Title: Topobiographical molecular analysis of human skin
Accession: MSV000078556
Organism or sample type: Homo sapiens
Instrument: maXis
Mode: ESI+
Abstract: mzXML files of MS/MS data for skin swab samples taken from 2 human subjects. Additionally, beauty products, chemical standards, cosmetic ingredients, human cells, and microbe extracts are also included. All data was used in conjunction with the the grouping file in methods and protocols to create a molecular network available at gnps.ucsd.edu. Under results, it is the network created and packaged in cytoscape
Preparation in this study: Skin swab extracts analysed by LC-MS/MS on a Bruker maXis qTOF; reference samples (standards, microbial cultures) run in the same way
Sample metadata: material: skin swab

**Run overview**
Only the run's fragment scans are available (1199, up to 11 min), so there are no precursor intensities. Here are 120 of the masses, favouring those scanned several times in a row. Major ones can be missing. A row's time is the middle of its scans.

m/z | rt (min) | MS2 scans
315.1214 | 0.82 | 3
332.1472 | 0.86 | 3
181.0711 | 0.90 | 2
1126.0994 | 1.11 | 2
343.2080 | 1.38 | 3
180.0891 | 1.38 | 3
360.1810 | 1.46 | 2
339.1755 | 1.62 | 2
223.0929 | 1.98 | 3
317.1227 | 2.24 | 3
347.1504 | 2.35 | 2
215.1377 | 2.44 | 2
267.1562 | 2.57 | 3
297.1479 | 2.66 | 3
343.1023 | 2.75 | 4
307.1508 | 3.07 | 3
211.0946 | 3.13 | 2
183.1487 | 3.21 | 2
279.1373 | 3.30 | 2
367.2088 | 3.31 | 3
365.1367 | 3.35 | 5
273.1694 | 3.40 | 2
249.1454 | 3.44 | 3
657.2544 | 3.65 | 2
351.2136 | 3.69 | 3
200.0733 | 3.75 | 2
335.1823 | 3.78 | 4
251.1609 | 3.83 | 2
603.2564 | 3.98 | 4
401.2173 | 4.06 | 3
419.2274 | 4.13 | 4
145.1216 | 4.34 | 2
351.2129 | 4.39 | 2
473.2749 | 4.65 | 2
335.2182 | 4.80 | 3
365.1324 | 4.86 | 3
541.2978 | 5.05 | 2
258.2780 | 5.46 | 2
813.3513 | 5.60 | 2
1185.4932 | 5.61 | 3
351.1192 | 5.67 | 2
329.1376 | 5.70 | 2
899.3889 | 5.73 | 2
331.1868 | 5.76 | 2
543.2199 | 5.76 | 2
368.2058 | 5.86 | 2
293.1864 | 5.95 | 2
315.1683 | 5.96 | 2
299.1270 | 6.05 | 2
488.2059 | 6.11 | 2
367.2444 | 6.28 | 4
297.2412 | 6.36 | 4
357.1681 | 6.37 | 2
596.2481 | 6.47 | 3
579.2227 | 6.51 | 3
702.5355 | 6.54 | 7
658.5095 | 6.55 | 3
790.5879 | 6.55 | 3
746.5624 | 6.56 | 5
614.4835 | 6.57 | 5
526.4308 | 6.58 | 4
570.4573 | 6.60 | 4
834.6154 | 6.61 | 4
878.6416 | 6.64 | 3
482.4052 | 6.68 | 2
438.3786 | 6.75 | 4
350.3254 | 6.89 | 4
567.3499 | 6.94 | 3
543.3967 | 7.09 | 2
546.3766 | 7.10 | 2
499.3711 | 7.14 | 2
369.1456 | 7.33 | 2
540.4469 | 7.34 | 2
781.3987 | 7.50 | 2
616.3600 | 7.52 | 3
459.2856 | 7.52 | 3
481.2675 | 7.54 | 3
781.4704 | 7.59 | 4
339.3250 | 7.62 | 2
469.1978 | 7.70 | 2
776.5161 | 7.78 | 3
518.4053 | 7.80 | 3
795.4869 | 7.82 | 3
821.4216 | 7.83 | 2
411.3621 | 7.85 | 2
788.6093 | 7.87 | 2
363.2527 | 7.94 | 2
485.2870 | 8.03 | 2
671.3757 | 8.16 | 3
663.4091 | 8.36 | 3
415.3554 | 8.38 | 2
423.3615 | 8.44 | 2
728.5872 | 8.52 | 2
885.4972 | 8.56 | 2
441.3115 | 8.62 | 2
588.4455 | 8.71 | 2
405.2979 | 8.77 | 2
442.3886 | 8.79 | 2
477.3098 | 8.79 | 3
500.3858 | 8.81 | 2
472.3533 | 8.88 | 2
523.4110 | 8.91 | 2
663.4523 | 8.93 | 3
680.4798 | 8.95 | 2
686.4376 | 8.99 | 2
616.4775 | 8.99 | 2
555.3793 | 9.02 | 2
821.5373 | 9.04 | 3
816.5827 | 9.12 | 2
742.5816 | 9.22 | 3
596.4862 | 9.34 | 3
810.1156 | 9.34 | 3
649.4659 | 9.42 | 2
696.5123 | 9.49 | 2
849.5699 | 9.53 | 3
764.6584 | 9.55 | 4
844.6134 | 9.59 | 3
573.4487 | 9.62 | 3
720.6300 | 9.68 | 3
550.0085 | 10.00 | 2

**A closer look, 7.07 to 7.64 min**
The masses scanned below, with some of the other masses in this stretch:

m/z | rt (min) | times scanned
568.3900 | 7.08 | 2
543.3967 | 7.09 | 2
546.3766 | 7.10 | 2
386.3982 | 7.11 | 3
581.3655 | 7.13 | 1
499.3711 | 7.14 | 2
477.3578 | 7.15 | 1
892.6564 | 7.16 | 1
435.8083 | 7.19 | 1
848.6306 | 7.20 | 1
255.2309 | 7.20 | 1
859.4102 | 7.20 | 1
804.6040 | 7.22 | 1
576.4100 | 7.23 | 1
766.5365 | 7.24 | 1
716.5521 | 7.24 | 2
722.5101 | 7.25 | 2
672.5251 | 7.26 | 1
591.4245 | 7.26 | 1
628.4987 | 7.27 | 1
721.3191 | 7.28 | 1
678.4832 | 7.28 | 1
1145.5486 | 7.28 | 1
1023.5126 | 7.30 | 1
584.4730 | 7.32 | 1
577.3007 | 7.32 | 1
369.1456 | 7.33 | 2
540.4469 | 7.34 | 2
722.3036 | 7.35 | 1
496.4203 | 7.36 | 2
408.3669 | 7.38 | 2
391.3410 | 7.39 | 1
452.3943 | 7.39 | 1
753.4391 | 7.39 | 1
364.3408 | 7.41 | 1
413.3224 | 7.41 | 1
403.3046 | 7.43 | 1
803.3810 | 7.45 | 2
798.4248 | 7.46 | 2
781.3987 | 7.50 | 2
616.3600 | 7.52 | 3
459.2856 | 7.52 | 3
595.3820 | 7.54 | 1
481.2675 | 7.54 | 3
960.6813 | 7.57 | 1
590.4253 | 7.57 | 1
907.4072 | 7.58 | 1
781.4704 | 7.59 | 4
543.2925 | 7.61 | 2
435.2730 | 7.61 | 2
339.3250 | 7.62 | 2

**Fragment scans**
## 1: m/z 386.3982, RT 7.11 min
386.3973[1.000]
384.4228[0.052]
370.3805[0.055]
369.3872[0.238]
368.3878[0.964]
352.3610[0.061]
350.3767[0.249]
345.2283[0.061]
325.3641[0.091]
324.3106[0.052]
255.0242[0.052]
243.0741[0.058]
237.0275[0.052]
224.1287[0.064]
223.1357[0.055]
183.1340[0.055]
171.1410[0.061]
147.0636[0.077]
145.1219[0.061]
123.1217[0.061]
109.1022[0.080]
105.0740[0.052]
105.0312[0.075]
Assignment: Best ion formula, uncertain: C24H52NO2+. Estimated probability 0.81.
Annotated peaks: 386.3973: C24H52NO2+ (precursor) | 368.3878: C24H50NO+ | 350.3767: C24H48N+ | 145.1219: C8H17O2+ | 109.1022: C8H13+

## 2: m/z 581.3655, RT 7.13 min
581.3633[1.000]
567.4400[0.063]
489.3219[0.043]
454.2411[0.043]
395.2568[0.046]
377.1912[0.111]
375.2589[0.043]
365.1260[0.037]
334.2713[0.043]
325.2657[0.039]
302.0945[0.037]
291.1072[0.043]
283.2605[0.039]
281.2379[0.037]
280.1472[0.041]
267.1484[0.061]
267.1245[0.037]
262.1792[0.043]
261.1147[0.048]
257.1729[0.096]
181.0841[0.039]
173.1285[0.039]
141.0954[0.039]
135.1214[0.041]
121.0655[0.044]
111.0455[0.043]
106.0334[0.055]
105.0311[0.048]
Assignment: Best ion formula, uncertain: C30H54NaO9+. Another ion of the same compound would help confirm this.

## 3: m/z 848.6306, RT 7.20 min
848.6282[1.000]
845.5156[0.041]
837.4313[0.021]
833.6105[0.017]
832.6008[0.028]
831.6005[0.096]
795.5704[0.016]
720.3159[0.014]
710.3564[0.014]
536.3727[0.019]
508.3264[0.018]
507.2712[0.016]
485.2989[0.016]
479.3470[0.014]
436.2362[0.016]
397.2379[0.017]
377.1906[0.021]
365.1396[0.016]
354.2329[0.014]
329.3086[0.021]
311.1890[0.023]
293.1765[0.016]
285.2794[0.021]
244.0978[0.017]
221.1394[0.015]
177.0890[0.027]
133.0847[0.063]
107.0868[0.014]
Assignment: Ion formula C42H90NO15+; adduct and structure open. This scan alone may not settle the call. Estimated probability 0.91.
Annotated peaks: 848.6282: C42H90NO15+ (precursor) | 832.6008: C41H86NO15+ | 831.6005: C42H87O15+ | 795.5704: C42H83O13+ | 285.2794: C18H37O2+ | 244.0978: C14H14NO3+ | 177.0890: C11H13O2+ | 133.0847: C6H13O3+ | 107.0868: C8H11+

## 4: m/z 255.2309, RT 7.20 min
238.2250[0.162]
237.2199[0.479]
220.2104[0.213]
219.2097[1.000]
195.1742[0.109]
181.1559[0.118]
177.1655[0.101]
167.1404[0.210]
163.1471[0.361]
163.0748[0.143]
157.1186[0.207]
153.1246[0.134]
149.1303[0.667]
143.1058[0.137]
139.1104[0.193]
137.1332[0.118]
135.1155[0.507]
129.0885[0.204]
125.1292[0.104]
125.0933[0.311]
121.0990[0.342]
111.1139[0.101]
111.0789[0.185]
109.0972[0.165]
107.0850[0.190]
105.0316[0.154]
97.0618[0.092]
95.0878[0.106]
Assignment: Ion formula C16H31O2+; adduct and structure open. This scan alone may not settle the call. Estimated probability 0.92.
Annotated peaks: 237.2199: C16H29O+ | 219.2097: C16H27+ | 195.1742: C13H23O+ | 181.1559: C12H21O+ | 167.1404: C11H19O+ | 153.1246: C10H17O+ | 143.1058: C8H15O2+ | 139.1104: C9H15O+ | 137.1332: C10H17+ | 135.1155: C10H15+ | 129.0885: C7H13O2+ | 121.0990: C9H13+ | 111.0789: C7H11O+ | 107.0850: C8H11+

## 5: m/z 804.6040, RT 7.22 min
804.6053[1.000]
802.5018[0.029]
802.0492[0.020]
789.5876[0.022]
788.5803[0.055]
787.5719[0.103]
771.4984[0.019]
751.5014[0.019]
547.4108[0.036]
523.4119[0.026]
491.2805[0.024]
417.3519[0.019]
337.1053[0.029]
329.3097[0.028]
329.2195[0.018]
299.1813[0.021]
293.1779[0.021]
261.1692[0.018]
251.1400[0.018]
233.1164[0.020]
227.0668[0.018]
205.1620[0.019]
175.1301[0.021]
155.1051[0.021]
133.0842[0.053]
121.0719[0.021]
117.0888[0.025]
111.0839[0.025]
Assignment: Ion formula C40H86NO14+; adduct and structure open. This scan alone may not settle the call. Estimated probability 0.91.
Annotated peaks: 804.6053: C40H86NO14+ (precursor) | 787.5719: C40H83O14+ | 523.4119: C28H59O8+ | 261.1692: C13H25O5+ | 251.1400: C18H19O+ | 233.1164: C14H17O3+ | 227.0668: C14H11O3+ | 175.1301: C9H19O3+ | 155.1051: C9H15O2+ | 133.0842: C6H13O3+ | 117.0888: C6H13O2+

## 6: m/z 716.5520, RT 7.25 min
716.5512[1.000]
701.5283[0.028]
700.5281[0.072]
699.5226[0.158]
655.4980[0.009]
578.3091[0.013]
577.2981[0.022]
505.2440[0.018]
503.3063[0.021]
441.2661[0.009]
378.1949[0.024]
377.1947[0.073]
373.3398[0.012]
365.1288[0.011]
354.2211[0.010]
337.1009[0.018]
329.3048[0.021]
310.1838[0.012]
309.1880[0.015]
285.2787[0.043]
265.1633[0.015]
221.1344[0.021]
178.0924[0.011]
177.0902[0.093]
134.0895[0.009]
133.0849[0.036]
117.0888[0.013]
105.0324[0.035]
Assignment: Likely formula C36H74O12 ([M+NH4]+, ion C36H78NO12+). This scan alone may not settle the call. Estimated probability 0.74.
Annotated peaks: 716.5512: C36H78NO12+ (precursor) | 699.5226: C36H75O12+ | 655.4980: C34H71O11+ | 503.3063: C22H47O12+ | 329.3048: C20H41O3+ | 310.1838: C13H28NO7+ | 309.1880: C14H29O7+ | 285.2787: C18H37O2+ | 265.1633: C12H25O6+ | 177.0902: C11H13O2+ | 133.0849: C6H13O3+ | 117.0888: C6H13O2+ | 105.0324: C7H5O+
Candidates for C36H74O12 [M+NH4]+, with the chance of each: CCCCCCCCCCCCCCOCCOCCOCCOCCOCCOCCOCCOCCOCCOCCOCCO: 0.27 | none of these: 0.73

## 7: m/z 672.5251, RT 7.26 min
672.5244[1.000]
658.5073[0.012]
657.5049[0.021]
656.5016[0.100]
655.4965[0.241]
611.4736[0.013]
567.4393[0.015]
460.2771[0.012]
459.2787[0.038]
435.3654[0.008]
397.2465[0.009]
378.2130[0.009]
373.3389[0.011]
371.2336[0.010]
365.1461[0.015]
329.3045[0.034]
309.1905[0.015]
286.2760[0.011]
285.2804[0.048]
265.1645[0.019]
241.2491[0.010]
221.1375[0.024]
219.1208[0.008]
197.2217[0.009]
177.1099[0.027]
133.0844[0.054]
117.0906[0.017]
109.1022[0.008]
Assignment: Tentatively CCCCCCCCCCCCCCOCCOCCOCCOCCOCCOCCOCCOCCOCCOCCO or a related isomer (C34H70O11, [M+NH4]+). Estimated probability 0.52.
Annotated peaks: 672.5244: C34H74NO11+ (precursor) | 655.4965: C34H71O11+ | 611.4736: C32H67O10+ | 567.4393: C30H63O9+ | 460.2771: C19H42NO11+ | 459.2787: C20H43O11+ | 329.3045: C20H41O3+ | 309.1905: C14H29O7+ | 285.2804: C18H37O2+ | 265.1645: C12H25O6+ | 241.2491: C16H33O+ | 221.1375: C10H21O5+ | 177.1099: C8H17O4+ | 133.0844: C6H13O3+ | 117.0906: C6H13O2+

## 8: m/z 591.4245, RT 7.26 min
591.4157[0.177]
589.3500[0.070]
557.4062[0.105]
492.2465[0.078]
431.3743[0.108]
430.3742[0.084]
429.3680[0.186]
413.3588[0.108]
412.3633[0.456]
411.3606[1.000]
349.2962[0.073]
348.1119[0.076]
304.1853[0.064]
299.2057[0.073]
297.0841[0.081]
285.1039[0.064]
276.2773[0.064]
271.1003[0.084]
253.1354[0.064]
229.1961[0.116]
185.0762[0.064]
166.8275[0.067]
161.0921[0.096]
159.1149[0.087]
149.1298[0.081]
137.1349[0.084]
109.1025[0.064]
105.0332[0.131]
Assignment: Likely formula C35H58O7 ([M+H]+, ion C35H59O7+). This scan alone may not settle the call. Estimated probability 0.75.
Annotated peaks: 591.4157: C35H59O7+ (precursor) | 431.3743: C25H51O5+ | 429.3680: C29H49O2+ | 413.3588: C25H49O4+ | 411.3606: C29H47O+ | 349.2962: C19H41O5+ | 229.1961: C17H25+ | 159.1149: C12H15+ | 149.1298: C11H17+ | 105.0332: C7H5O+
Candidates for C35H58O7 [M+H]+, with the chance of each: CCC(CCC(C)C1CCC2C3C(=O)C=C4CC(OC5OC(CO)C(O)C(O)C5O)CCC4(C)C3CCC12C)C(C)C: 0.33 | none of these: 0.67

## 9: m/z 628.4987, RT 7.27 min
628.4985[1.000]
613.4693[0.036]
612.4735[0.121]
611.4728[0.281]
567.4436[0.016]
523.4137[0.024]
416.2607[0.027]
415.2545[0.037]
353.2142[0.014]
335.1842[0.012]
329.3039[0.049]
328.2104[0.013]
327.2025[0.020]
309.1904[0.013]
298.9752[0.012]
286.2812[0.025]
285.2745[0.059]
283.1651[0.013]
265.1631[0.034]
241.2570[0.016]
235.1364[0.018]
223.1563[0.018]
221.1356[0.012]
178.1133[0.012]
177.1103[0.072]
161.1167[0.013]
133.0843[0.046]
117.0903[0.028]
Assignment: Tentatively CCCCCCCCCCCCCCOCCOCCOCCOCCOCCOCCOCCOCCOCCO or a related isomer (C32H66O10, [M+NH4]+). Estimated probability 0.50.
Annotated peaks: 628.4985: C32H70NO10+ (precursor) | 611.4728: C32H67O10+ | 567.4436: C30H63O9+ | 523.4137: C28H59O8+ | 415.2545: C18H39O10+ | 329.3039: C20H41O3+ | 328.2104: C17H30NO5+ | 309.1904: C14H29O7+ | 285.2745: C18H37O2+ | 283.1651: C19H23O2+ | 265.1631: C12H25O6+ | 221.1356: C10H21O5+ | 177.1103: C8H17O4+ | 161.1167: C8H17O3+ | 133.0843: C6H13O3+ | 117.0903: C6H13O2+

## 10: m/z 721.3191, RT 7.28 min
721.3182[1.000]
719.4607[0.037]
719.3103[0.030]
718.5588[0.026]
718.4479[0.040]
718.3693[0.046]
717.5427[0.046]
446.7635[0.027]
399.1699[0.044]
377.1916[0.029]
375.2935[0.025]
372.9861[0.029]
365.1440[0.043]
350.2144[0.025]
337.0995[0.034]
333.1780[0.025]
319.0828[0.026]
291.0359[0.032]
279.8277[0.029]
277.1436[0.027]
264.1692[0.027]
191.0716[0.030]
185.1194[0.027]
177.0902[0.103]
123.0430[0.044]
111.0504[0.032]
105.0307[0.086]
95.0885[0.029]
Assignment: Best ion formula, uncertain: C38H50NaO12+. This scan alone may not settle the call.

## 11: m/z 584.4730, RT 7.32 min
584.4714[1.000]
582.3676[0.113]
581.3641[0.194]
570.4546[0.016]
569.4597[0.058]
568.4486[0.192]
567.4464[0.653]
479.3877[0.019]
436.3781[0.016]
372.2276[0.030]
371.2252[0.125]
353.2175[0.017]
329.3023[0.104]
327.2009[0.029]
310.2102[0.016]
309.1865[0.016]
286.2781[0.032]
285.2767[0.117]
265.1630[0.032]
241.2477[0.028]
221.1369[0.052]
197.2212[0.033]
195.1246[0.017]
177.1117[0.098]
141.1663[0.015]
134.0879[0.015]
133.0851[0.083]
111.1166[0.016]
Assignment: Likely formula C30H62O9 ([M+NH4]+, ion C30H66NO9+). Estimated probability 0.89.
Annotated peaks: 584.4714: C30H66NO9+ (precursor) | 567.4464: C30H63O9+ | 371.2252: C16H35O9+ | 327.2009: C14H31O8+ | 285.2767: C18H37O2+ | 265.1630: C12H25O6+ | 221.1369: C10H21O5+ | 177.1117: C8H17O4+ | 133.0851: C6H13O3+
Candidates for C30H62O9 [M+NH4]+, with the chance of each: CCCCCCCCCCCCCCOCCOCCOCCOCCOCCOCCOCCOCCO: 0.51 | none of these: 0.49

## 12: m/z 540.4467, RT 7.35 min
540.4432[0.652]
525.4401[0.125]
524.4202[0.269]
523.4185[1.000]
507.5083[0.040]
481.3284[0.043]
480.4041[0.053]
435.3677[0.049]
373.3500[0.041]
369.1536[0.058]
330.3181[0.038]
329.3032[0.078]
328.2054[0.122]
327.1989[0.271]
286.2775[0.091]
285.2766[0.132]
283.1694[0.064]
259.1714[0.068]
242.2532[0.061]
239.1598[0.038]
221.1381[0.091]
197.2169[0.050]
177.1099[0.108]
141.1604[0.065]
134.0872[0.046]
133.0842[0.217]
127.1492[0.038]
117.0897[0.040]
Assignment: Tentatively CCCCCCCCCCCCCCOCCOCCOCCOCCOCCOCCOCCO or a related isomer (C28H58O8, [M+NH4]+). Estimated probability 0.60.
Annotated peaks: 540.4432: C28H62NO8+ (precursor) | 523.4185: C28H59O8+ | 435.3677: C24H51O6+ | 327.1989: C14H31O8+ | 285.2766: C18H37O2+

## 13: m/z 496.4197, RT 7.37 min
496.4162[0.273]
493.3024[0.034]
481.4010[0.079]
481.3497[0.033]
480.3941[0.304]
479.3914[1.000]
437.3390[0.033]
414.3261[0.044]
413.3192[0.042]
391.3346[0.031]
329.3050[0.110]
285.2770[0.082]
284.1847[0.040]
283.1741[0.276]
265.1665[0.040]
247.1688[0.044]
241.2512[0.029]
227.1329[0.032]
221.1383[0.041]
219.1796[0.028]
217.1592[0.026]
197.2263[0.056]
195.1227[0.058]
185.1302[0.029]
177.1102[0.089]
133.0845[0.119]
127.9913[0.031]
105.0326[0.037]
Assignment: Best ion formula, uncertain: C26H58NO7+. Another ion of the same compound would help confirm this. Estimated probability 0.71.
Annotated peaks: 496.4162: C26H58NO7+ (precursor) | 479.3914: C26H55O7+ | 283.1741: C12H27O7+ | 247.1688: C16H23O2+ | 197.2263: C14H29+ | 195.1227: C8H19O5+

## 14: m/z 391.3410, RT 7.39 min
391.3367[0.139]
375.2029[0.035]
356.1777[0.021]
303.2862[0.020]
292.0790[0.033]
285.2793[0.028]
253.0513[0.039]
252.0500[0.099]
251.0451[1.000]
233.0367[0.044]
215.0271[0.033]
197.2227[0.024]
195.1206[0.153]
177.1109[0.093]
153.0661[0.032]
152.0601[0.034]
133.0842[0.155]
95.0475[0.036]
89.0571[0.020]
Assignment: Likely formula C22H46O5 ([M+H]+, ion C22H47O5+). Some main peaks are unassigned, so the spectrum may be mixed.

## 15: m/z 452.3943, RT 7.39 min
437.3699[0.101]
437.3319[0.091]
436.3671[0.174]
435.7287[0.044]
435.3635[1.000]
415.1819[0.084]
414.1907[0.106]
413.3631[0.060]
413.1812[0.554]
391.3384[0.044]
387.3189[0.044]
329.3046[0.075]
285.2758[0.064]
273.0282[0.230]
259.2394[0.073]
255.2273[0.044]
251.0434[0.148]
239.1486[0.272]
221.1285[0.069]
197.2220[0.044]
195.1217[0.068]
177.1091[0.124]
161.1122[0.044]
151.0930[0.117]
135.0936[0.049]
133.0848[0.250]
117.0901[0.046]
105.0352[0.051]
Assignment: Likely formula C24H50O6 ([M+NH4]+, ion C24H54NO6+). This scan alone may not settle the call. Estimated probability 0.91.
Annotated peaks: 435.3635: C24H51O6+ | 391.3384: C22H47O5+ | 239.1486: C10H23O6+ | 195.1217: C8H19O5+ | 117.0901: C6H13O2+
Candidates for C24H50O6 [M+NH4]+, with the chance of each: CCCCCCCCCCCCCCOCCOCCOCCOCCOCCO: 0.47 | none of these: 0.53

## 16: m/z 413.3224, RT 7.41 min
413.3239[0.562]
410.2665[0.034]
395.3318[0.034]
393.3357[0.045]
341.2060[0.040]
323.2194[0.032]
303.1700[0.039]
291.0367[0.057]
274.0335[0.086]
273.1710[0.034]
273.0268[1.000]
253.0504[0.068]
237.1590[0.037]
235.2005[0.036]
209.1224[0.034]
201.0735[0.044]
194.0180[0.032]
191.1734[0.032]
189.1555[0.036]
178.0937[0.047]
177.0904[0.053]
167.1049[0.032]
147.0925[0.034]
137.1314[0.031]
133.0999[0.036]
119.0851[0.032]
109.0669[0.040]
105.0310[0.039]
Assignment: Elutes with scan 14, and the two masses fit one molecule, C22H46O5, as [M+H]+ there and [M+Na]+ here. That would make the ion C22H46NaO5+.

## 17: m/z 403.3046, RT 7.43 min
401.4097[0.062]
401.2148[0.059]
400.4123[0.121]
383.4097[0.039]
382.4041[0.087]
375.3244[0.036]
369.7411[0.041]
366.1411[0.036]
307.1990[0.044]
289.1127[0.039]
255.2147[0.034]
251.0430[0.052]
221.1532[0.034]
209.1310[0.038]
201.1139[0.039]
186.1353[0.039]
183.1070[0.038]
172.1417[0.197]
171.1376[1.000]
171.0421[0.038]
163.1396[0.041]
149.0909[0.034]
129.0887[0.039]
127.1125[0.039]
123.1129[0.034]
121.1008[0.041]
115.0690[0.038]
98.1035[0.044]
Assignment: Best ion formula, uncertain: C22H43O6+. Estimated probability 0.65.
Annotated peaks: 171.1376: C10H19O2+ | 121.1008: C9H13+
Candidates for C22H42O6 [M+H]+, with the chance of each: Triethylene glycol bis(2-ethylhexanoate), CCCCC(CC)C(=O)OCCOCCOCCOC(=O)C(CC)CCCC: 0.15 | 2-[2-[2-(2-ethylhexanoyloxy)ethoxy]ethoxy]ethyl octanoate, CCCCCCCC(=O)OCCOCCOCCOC(=O)C(CC)CCCC: 0.03 | none of these: 0.82

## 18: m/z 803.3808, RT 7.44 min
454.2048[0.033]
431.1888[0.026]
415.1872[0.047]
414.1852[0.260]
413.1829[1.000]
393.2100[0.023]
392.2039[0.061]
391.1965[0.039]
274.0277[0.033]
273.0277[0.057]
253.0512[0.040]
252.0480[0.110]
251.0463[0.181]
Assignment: Best ion formula, uncertain: C44H62NaO8P2+. Estimated probability 0.65.

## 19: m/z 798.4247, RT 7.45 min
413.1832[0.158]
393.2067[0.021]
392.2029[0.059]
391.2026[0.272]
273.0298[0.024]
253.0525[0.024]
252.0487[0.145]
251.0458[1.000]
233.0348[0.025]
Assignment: Likely Isodecyl diphenyl phosphate, CC(C)CCCCCCCOP(=O)(Oc1ccccc1)Oc1ccccc1 or a close isomer (C22H31O4P, [2M+NH4]+). Another ion of the same compound would help confirm this. Estimated probability 0.72.

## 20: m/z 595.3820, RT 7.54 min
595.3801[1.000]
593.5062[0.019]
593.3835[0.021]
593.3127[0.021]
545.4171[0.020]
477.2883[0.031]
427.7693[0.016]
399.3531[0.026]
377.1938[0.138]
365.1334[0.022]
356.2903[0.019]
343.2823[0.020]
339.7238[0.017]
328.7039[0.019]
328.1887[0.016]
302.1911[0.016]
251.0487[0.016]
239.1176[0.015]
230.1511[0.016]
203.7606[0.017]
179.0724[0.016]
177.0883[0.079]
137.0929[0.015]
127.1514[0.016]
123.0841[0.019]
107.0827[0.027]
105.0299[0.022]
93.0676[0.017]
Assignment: Likely formula C31H56O9 ([M+Na]+, ion C31H56NaO9+). Another ion of the same compound would help confirm this. Estimated probability 0.76.
Annotated peaks: 595.3801: C31H56NaO9+ (precursor) | 399.3531: C26H48NaO+ | 377.1938: C19H30NaO6+ | 343.2823: C20H39O4+ | 137.0929: C7H14NaO+ | 105.0299: C5H6NaO+

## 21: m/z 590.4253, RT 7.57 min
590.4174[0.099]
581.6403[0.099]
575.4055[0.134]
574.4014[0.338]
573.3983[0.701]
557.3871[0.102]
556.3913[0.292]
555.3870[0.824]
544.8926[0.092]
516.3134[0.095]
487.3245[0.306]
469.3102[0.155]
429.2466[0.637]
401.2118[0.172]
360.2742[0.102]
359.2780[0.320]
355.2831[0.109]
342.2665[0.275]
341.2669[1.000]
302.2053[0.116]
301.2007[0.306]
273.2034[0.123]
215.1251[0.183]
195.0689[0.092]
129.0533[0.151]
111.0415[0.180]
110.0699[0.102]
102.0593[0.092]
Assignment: Comes out with scan 20, and the two masses fit one molecule, C31H56O9, as [M+Na]+ there and [M+NH4]+ here. So this ion is probably C31H60NO9+.
Annotated peaks: 590.4174: C31H60NO9+ (precursor) | 573.3983: C31H57O9+ | 555.3870: C31H55O8+ | 487.3245: C26H47O8+ | 360.2742: C19H38NO5+ | 359.2780: C20H39O5+ | 355.2831: C21H39O4+ | 341.2669: C20H37O4+ | 301.2007: C16H29O5+ | 273.2034: C15H29O4+ | 215.1251: C11H19O4+ | 129.0533: C6H9O3+ | 111.0415: C6H7O2+

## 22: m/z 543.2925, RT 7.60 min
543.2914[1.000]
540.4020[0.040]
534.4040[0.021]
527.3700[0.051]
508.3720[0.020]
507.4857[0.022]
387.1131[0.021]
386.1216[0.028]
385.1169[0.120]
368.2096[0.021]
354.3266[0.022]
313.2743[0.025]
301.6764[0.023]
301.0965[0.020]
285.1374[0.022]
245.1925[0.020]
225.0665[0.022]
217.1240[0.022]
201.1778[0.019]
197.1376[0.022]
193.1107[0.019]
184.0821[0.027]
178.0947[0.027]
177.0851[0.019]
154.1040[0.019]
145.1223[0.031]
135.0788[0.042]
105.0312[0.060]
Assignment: Best ion formula, uncertain: C29H44NaO8+. Another ion of the same compound would help confirm this.

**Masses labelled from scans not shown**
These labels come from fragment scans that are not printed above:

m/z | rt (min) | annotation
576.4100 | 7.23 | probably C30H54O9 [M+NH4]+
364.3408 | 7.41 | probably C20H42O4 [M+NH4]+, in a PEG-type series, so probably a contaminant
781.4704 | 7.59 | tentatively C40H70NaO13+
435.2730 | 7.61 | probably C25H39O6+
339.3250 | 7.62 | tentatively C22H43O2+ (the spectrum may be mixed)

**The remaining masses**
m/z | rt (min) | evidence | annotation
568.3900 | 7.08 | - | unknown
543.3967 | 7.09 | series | likely an ethoxylated polymer, one of a series 44.026 Da apart in neutral mass
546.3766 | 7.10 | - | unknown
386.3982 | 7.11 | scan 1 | tentatively C24H52NO2+
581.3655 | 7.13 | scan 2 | tentatively C30H54NaO9+
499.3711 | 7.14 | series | likely an ethoxylated polymer, one of a series 44.026 Da apart in neutral mass
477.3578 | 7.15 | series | likely an ethoxylated polymer, one of a series 44.026 Da apart in neutral mass
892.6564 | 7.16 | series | likely an ethoxylated polymer, one of a series 44.026 Da apart in neutral mass
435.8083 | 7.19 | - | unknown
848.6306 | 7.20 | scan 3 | probably C42H90NO15+, in a PEG-type series, so probably a contaminant
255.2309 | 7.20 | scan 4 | probably C16H31O2+
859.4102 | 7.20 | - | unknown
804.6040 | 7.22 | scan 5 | probably C40H86NO14+, in a PEG-type series, so probably a contaminant
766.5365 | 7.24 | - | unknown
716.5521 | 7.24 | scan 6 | probably C36H74O12 [M+NH4]+, in a PEG-type series, so probably a contaminant
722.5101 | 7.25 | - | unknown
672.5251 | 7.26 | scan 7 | tentatively CCCCCCCCCCCCCCOCCOCCOCCOCCOCCOCCOCCOCCOCCOCCO or an isomer, C34H70O11 [M+NH4]+, usually a lab contaminant
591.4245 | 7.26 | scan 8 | probably C35H58O7 [M+H]+
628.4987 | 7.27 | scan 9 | tentatively CCCCCCCCCCCCCCOCCOCCOCCOCCOCCOCCOCCOCCOCCO or an isomer, C32H66O10 [M+NH4]+, usually a lab contaminant
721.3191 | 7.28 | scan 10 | tentatively C38H50NaO12+
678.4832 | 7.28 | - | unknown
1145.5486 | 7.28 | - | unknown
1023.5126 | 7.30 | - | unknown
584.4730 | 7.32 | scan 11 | probably C30H62O9 [M+NH4]+, in a PEG-type series, so probably a contaminant
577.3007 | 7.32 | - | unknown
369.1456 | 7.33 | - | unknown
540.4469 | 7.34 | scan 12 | tentatively CCCCCCCCCCCCCCOCCOCCOCCOCCOCCOCCOCCO or an isomer, C28H58O8 [M+NH4]+, usually a lab contaminant
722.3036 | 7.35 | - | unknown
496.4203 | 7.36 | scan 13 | tentatively C26H58NO7+, in a PEG-type series, so probably a contaminant
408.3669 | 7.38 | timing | probably [M+NH4]+ of the molecule that gives 391.3410 (C22H46O5)
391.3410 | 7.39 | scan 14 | probably C22H46O5 [M+H]+ (the spectrum may be mixed)
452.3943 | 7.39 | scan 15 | probably C24H50O6 [M+NH4]+, in a PEG-type series, so probably a contaminant
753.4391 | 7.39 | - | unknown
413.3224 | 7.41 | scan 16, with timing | probably [M+Na]+ of the molecule that gives 391.3410 (C22H46O5)
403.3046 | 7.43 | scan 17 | tentatively C22H43O6+
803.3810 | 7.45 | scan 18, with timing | probably [2M+Na]+ of the molecule that gives 798.4248 (likely Isodecyl diphenyl phosphate or an isomer), usually a lab contaminant
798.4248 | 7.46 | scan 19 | likely Isodecyl diphenyl phosphate or an isomer, C22H31O4P [2M+NH4]+, usually a lab contaminant
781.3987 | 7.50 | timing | probably [2M+H]+ of the molecule that gives 798.4248 (likely Isodecyl diphenyl phosphate or an isomer), usually a lab contaminant
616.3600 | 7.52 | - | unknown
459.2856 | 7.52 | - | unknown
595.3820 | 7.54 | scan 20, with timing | probably [M+Na]+ of the molecule that gives 590.4253 (C31H56O9)
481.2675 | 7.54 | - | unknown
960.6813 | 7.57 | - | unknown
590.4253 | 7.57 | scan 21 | probably C31H56O9 [M+NH4]+
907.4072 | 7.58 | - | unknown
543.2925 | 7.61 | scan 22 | tentatively C29H44NaO8+

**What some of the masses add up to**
- At 7.39 min, 3 masses probably come from one molecule, C22H46O5: 391.3410 [M+H]+, 413.3224 [M+Na]+ and 408.3669 [M+NH4]+.
- At 7.46 min, 3 masses probably come from one molecule, likely Isodecyl diphenyl phosphate or an isomer (C22H31O4P), usually a lab contaminant: 798.4248 [2M+NH4]+, 781.3987 [2M+H]+ and 803.3810 [2M+Na]+.
- At 7.57 min, 2 masses probably come from one molecule, C31H56O9: 590.4253 [M+NH4]+ and 595.3820 [M+Na]+.